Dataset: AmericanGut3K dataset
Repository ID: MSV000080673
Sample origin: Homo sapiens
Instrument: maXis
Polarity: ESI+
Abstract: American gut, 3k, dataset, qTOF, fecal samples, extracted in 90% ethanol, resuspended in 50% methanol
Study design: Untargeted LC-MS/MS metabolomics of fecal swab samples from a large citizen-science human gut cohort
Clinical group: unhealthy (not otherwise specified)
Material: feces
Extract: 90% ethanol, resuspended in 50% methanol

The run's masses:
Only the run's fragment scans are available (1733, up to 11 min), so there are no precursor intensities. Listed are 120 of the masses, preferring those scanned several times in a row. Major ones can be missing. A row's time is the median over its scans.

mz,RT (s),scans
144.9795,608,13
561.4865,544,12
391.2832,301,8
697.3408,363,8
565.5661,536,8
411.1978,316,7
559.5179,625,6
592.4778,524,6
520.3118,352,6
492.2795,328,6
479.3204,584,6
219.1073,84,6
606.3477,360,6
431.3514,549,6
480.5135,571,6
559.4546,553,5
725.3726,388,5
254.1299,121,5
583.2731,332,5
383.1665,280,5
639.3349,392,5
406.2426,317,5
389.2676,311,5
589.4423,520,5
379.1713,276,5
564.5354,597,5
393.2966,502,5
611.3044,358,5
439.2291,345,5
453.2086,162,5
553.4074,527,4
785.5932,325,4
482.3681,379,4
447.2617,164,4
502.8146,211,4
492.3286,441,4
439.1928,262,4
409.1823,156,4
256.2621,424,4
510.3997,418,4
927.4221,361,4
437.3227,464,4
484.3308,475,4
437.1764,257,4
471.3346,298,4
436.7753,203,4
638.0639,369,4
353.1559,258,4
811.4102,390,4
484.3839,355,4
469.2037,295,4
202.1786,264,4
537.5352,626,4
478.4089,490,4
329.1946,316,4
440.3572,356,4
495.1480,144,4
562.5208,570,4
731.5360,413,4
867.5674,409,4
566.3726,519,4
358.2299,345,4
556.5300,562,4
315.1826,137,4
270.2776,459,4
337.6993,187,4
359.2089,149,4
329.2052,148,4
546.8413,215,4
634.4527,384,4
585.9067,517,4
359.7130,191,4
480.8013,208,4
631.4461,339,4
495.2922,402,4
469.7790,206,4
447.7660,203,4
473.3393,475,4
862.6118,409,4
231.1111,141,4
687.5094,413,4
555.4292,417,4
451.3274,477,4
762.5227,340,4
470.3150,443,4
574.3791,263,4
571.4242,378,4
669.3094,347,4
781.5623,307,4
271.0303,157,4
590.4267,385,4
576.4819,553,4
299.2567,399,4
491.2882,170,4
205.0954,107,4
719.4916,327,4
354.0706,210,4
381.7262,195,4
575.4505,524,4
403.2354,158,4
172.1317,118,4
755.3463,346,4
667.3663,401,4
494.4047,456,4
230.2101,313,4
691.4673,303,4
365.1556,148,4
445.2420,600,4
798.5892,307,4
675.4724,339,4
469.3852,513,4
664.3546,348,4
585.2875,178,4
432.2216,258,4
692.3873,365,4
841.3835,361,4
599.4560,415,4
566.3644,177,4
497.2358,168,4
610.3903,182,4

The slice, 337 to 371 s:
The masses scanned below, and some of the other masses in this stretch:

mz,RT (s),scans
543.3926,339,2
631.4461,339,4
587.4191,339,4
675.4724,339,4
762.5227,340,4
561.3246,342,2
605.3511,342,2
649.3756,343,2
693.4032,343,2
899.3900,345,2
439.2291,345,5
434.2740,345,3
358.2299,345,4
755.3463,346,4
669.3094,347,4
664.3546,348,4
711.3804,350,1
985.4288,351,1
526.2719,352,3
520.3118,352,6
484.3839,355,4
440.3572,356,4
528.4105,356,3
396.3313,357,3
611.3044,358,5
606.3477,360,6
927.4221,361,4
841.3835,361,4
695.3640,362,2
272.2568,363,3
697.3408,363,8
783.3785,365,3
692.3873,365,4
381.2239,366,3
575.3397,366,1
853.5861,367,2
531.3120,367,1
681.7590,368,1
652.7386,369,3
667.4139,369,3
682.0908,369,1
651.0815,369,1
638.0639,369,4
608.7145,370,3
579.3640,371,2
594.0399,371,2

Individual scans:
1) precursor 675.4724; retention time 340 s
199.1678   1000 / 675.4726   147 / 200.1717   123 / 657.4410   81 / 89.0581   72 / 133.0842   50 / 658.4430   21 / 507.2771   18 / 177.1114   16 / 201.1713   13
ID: Tentatively CCCCCCCCCC(=O)OCCOCCOCCOCCOCCOCCOCCOCCOCCOCCOCCO (C32H64O13, [M+NH4]+). Class: Fatty Acyls. The selected precursor is its M+1 isotope peak.

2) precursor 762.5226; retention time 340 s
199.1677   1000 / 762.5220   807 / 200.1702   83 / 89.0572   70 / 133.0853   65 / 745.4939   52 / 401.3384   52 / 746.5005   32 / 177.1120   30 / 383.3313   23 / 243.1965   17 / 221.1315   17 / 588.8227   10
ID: [M+NH4]+ of C36H72O15, probably CCCCCCCCCC(=O)OCCOCCOCCOCCOCCOCCOCCOCCOCCOCCOCCOCCOCCO. Class: Fatty Acyls.
Assigned peaks:
762.5220 C36H76NO15+ (precursor)
745.4939 C36H73O15+ (NH3 lost)
401.3384 C27H45O2+
199.1677 C12H23O2+
Possible structures for C36H72O15 [M+NH4]+ (probability):
CCCCCCCCCC(=O)OCCOCCOCCOCCOCCOCCOCCOCCOCCOCCOCCOCCOCCO, p=73%
other, p=27%

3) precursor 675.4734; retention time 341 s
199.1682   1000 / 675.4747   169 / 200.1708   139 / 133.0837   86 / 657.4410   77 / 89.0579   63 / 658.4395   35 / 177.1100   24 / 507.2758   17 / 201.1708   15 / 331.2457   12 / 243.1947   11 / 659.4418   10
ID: Tentatively CCCCCCCCCC(=O)OCCOCCOCCOCCOCCOCCOCCOCCOCCOCCOCCO (C32H64O13, [M+NH4]+). The selected precursor is its M+1 isotope peak.

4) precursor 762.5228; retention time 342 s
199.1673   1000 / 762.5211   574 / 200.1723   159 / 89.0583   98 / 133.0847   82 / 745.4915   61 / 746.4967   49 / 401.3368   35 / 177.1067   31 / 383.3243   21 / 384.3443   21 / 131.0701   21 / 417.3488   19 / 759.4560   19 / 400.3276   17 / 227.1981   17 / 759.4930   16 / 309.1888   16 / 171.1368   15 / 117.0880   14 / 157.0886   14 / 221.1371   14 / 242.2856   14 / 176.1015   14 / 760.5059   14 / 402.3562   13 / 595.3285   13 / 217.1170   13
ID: Tentative composition C36H76NO15+. Another ion of the same compound would help confirm this.

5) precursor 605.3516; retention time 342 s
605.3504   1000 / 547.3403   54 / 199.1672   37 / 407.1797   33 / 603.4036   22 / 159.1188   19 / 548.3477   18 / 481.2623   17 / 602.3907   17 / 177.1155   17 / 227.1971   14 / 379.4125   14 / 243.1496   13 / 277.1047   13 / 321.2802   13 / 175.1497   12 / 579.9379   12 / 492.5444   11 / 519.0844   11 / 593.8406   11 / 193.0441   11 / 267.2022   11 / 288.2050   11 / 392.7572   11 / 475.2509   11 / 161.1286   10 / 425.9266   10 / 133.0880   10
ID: The ion is C28H54NaO12+. A better scan would help confirm this.

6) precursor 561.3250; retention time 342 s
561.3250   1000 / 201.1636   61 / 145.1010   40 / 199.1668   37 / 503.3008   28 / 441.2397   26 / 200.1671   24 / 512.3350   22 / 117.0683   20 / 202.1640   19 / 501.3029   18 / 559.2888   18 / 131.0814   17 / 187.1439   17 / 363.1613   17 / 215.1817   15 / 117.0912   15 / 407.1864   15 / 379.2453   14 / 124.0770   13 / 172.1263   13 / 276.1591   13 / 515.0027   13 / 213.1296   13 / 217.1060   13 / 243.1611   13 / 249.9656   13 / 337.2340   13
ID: Tentative composition C26H50NaO11+. A better scan would help confirm this.

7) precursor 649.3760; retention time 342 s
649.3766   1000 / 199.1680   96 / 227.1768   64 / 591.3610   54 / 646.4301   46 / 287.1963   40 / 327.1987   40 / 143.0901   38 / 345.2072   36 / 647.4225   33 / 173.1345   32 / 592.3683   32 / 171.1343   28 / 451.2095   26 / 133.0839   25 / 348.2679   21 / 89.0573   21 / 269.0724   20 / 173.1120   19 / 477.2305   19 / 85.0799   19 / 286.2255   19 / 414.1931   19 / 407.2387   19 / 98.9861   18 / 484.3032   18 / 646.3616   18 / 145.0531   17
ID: Tentative composition C30H58NaO13+. A better scan would help confirm this.

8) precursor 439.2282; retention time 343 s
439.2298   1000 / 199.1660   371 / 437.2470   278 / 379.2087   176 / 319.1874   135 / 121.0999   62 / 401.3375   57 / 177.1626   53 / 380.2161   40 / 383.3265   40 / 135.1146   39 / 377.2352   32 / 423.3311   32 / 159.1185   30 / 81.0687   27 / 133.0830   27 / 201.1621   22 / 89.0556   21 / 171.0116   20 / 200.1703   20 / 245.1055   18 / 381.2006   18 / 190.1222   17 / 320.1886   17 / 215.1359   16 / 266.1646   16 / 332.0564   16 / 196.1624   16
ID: Tentative composition C21H36NaO8+. A better scan would help confirm this.

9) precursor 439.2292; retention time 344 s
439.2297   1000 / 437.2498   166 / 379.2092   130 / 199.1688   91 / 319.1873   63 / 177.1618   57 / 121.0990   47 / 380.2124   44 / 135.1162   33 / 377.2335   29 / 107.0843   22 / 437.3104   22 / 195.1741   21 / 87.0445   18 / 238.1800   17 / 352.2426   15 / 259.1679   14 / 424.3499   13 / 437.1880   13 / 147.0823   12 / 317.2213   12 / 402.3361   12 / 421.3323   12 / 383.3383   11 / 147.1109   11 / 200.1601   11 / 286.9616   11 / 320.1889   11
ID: Ion C21H36NaO8+, likely [M+Na]+ of C21H36O8; structure open.
Assigned peaks:
439.2297 C21H36NaO8+ (precursor)
379.2092 C19H32NaO6+ (C2H4O2 lost)
319.1873 C17H28NaO4+ (C4H8O4 lost)
259.1679 C15H24NaO2+ (C6H12O6 lost)
199.1688 C12H23O2+
195.1741 C13H23O+
135.1162 C10H15+
107.0843 C8H11+
87.0445 C4H7O2+

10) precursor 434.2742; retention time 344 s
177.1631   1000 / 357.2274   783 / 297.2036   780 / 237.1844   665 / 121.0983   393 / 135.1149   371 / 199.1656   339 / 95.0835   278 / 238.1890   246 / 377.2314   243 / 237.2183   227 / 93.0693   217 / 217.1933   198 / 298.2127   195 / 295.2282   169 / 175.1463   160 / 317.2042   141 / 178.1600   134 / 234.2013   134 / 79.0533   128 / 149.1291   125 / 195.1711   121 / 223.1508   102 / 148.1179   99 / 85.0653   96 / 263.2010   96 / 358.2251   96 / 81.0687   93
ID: Elutes with scan 9, and the two masses fit one molecule, C21H36O8, as [M+Na]+ there and [M+NH4]+ here. So this ion is probably C21H40NO8+.
Assigned peaks:
357.2274 C19H33O6+ (C2H7NO2 lost)
297.2036 C17H29O4+ (C4H11NO4 lost)
237.1844 C15H25O2+ (C6H15NO6 lost)
217.1933 C16H25+
177.1631 C13H21+
93.0693 C7H9+
85.0653 C5H9O+
81.0687 C6H9+
79.0533 C6H7+

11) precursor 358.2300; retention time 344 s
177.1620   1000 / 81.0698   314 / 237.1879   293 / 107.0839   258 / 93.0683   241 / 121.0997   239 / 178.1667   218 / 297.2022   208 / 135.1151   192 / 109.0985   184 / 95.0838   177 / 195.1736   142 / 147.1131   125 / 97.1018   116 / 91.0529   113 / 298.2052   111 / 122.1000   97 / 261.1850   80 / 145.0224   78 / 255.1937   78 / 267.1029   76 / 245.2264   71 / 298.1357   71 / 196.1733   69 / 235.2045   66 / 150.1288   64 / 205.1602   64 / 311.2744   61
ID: By mass alone: 97.1018 C7H13+, 81.0698 C6H9+.

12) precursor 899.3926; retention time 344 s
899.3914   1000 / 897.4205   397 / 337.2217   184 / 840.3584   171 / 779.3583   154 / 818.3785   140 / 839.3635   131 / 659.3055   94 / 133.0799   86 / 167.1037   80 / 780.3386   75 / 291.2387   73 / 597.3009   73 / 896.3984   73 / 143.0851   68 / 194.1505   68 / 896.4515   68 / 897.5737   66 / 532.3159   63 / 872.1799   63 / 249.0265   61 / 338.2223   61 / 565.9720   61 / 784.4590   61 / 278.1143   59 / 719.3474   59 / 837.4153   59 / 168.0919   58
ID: Tentative composition C41H64NaO20+. A better scan would help confirm this.

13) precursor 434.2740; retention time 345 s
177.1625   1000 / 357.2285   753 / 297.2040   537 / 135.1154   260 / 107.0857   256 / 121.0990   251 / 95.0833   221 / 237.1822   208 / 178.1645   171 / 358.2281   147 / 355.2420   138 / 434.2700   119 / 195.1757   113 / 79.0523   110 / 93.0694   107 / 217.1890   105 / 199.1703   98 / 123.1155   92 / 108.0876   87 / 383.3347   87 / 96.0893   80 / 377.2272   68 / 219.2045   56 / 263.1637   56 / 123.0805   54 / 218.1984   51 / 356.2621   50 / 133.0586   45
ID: Appears at about the same time as scan 9, and the two masses fit one molecule, C21H36O8, as [M+Na]+ there and [M+NH4]+ here. That would make the ion C21H40NO8+.
Assigned peaks:
434.2700 C21H40NO8+ (precursor)
357.2285 C19H33O6+ (C2H7NO2 lost)
297.2040 C17H29O4+ (C4H11NO4 lost)
177.1625 C13H21+
123.0805 C8H11O+
107.0857 C8H11+
93.0694 C7H9+
Possible structures for C21H36O8 [M+NH4]+ (probability):
[7-acetyloxy-4,4-bis(3-acetyloxypropyl)heptyl] acetate, CC(=O)OCCCC(CCCOC(C)=O)(CCCOC(C)=O)CCCOC(C)=O, p=18%
[(2S,3S,4R)-2,3,4-triacetyloxytridecyl] acetate, CCCCCCCCCC(OC(C)=O)C(OC(C)=O)C(COC(C)=O)OC(C)=O, p=3%
other, p=79%

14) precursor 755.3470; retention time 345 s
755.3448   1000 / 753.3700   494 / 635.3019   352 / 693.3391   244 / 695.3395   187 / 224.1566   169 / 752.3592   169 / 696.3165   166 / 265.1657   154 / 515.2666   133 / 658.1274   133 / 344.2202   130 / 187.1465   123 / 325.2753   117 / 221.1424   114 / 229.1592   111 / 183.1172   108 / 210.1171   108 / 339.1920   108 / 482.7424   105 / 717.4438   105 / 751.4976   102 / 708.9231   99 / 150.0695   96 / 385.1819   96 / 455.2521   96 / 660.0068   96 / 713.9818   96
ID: Tentative composition C35H56NaO16+. Another ion of the same compound would help confirm this.

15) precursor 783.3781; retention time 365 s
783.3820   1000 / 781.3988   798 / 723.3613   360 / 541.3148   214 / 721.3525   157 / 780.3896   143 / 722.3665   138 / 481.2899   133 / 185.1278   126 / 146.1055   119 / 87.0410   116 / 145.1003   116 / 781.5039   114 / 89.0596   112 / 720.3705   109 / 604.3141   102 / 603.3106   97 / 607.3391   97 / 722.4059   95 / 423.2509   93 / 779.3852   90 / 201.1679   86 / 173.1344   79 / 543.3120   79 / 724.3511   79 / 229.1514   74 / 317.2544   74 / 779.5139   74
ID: Losses from the precursor: C6H12O6 to 603.3106. By mass alone: 145.1003 C11H13+, 89.0596 C4H9O2+.

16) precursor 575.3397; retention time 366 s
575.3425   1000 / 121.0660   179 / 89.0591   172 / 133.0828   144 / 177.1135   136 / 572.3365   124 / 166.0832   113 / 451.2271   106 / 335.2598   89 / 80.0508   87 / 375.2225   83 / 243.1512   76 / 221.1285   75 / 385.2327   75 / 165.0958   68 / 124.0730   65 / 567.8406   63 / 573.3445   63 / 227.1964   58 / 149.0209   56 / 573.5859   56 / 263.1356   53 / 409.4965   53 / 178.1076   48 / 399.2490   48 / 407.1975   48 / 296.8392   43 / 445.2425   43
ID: Tentative composition C29H51O11+. A better scan would help confirm this.

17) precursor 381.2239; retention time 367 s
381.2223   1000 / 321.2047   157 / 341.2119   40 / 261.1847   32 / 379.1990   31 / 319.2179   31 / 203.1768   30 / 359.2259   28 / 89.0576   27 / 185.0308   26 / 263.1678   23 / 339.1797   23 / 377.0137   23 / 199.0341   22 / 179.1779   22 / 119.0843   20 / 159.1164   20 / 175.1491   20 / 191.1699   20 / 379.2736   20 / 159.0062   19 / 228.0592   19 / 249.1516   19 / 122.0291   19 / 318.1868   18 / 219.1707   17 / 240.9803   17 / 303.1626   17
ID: Tentative composition C19H34NaO6+. A better scan would help confirm this.

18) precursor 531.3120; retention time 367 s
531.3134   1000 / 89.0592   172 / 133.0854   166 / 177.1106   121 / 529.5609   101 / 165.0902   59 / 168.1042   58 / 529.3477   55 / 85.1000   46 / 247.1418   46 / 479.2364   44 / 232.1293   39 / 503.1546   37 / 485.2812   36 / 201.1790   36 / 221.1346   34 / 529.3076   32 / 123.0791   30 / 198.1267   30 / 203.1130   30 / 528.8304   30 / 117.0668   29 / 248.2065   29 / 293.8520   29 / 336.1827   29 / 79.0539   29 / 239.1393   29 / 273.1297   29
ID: By mass alone: 89.0592 C4H9O2+, 85.1000 C6H13+, 79.0539 C6H7+. Possible markers: 89.0592 (polyethylene glycol unit).

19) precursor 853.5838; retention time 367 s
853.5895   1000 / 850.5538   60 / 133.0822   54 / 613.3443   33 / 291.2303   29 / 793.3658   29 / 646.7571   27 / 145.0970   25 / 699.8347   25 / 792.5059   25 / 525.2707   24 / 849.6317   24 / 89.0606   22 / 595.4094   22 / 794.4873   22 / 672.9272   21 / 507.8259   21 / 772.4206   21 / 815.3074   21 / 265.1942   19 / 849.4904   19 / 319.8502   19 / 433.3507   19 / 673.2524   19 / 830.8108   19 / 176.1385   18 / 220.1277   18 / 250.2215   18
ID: Tentative composition C42H86NaO15+. Another ion of the same compound would help confirm this.

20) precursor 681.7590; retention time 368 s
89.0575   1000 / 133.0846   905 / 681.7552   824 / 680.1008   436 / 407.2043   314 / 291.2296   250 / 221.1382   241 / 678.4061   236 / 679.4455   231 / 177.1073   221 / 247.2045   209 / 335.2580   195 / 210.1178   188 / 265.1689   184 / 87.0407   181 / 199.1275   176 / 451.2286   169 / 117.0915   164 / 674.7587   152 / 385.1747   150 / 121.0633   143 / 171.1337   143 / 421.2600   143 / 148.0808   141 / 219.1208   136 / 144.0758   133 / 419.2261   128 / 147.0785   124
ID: By mass alone: 144.0758 C5H10N3O2+, 117.0915 C6H13O2+.

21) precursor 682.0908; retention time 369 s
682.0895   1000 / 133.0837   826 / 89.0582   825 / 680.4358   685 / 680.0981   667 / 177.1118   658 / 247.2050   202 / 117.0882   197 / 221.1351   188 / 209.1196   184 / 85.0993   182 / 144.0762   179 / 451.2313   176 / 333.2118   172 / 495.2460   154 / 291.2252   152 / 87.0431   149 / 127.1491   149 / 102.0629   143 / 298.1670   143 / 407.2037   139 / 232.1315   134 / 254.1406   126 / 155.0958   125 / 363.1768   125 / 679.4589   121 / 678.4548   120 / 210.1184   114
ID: By mass alone: 144.0762 C5H10N3O2+, 87.0431 C4H7O2+.

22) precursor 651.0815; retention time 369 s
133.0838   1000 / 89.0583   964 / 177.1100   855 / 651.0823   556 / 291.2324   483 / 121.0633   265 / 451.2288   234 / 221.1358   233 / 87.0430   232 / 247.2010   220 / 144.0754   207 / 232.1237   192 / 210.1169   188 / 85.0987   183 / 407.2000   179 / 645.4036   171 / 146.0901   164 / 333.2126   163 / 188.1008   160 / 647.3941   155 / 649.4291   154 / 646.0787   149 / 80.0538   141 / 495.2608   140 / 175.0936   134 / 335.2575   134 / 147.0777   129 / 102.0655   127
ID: By mass alone: 102.0655 C3H8N3O+, 87.0430 C4H7O2+.

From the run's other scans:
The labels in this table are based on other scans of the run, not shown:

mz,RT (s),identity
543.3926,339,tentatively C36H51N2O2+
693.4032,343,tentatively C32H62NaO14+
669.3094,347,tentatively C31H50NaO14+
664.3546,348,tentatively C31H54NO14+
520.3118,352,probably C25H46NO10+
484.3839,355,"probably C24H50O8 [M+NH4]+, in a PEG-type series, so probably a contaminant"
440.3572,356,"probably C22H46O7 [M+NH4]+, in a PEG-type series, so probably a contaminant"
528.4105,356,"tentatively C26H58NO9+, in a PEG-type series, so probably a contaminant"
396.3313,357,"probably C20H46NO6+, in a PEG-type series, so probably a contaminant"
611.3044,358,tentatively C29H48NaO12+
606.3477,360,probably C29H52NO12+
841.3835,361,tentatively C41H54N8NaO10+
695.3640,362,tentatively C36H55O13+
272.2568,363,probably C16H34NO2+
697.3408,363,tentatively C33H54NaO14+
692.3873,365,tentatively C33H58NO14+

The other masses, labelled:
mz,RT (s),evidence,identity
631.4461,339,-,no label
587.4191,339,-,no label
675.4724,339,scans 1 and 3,perhaps an isotope peak of C32H68NO13+
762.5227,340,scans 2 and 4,"likely CCCCCCCCCC(=O)OCCOCCOCCOCCOCCOCCOCCOCCOCCOCCOCCOCCOCCO, C36H72O15 [M+NH4]+, usually a lab contaminant"
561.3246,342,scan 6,tentatively C26H50NaO11+
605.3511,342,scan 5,probably C28H54NaO12+
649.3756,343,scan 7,tentatively C30H58NaO13+
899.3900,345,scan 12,tentatively C41H64NaO20+
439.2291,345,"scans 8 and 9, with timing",probably [M+Na]+ of the molecule that gives 434.2740 (C21H36O8)
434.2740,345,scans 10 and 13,probably C21H36O8 [M+NH4]+
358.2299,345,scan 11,no label
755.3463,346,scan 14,tentatively C35H56NaO16+
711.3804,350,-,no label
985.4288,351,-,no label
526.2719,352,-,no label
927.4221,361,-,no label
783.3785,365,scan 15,no label
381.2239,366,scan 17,tentatively C19H34NaO6+
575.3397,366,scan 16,tentatively C29H51O11+
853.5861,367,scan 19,tentatively C42H86NaO15+
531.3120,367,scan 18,no label
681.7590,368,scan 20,no label
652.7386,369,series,"probably a PEG-type polymer or detergent, one of a series 44.026 Da apart in neutral mass"
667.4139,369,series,"probably a PEG-type polymer or detergent, one of a series 44.026 Da apart in neutral mass"
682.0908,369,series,"probably a PEG-type polymer or detergent, one of a series 44.026 Da apart in neutral mass"
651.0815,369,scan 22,no label
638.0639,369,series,"probably a PEG-type polymer or detergent, one of a series 44.026 Da apart in neutral mass"
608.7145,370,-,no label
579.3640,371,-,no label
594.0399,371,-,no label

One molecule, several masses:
- At 345 s, 2 masses probably come from one molecule, C21H36O8: 434.2740 [M+NH4]+ and 439.2291 [M+Na]+.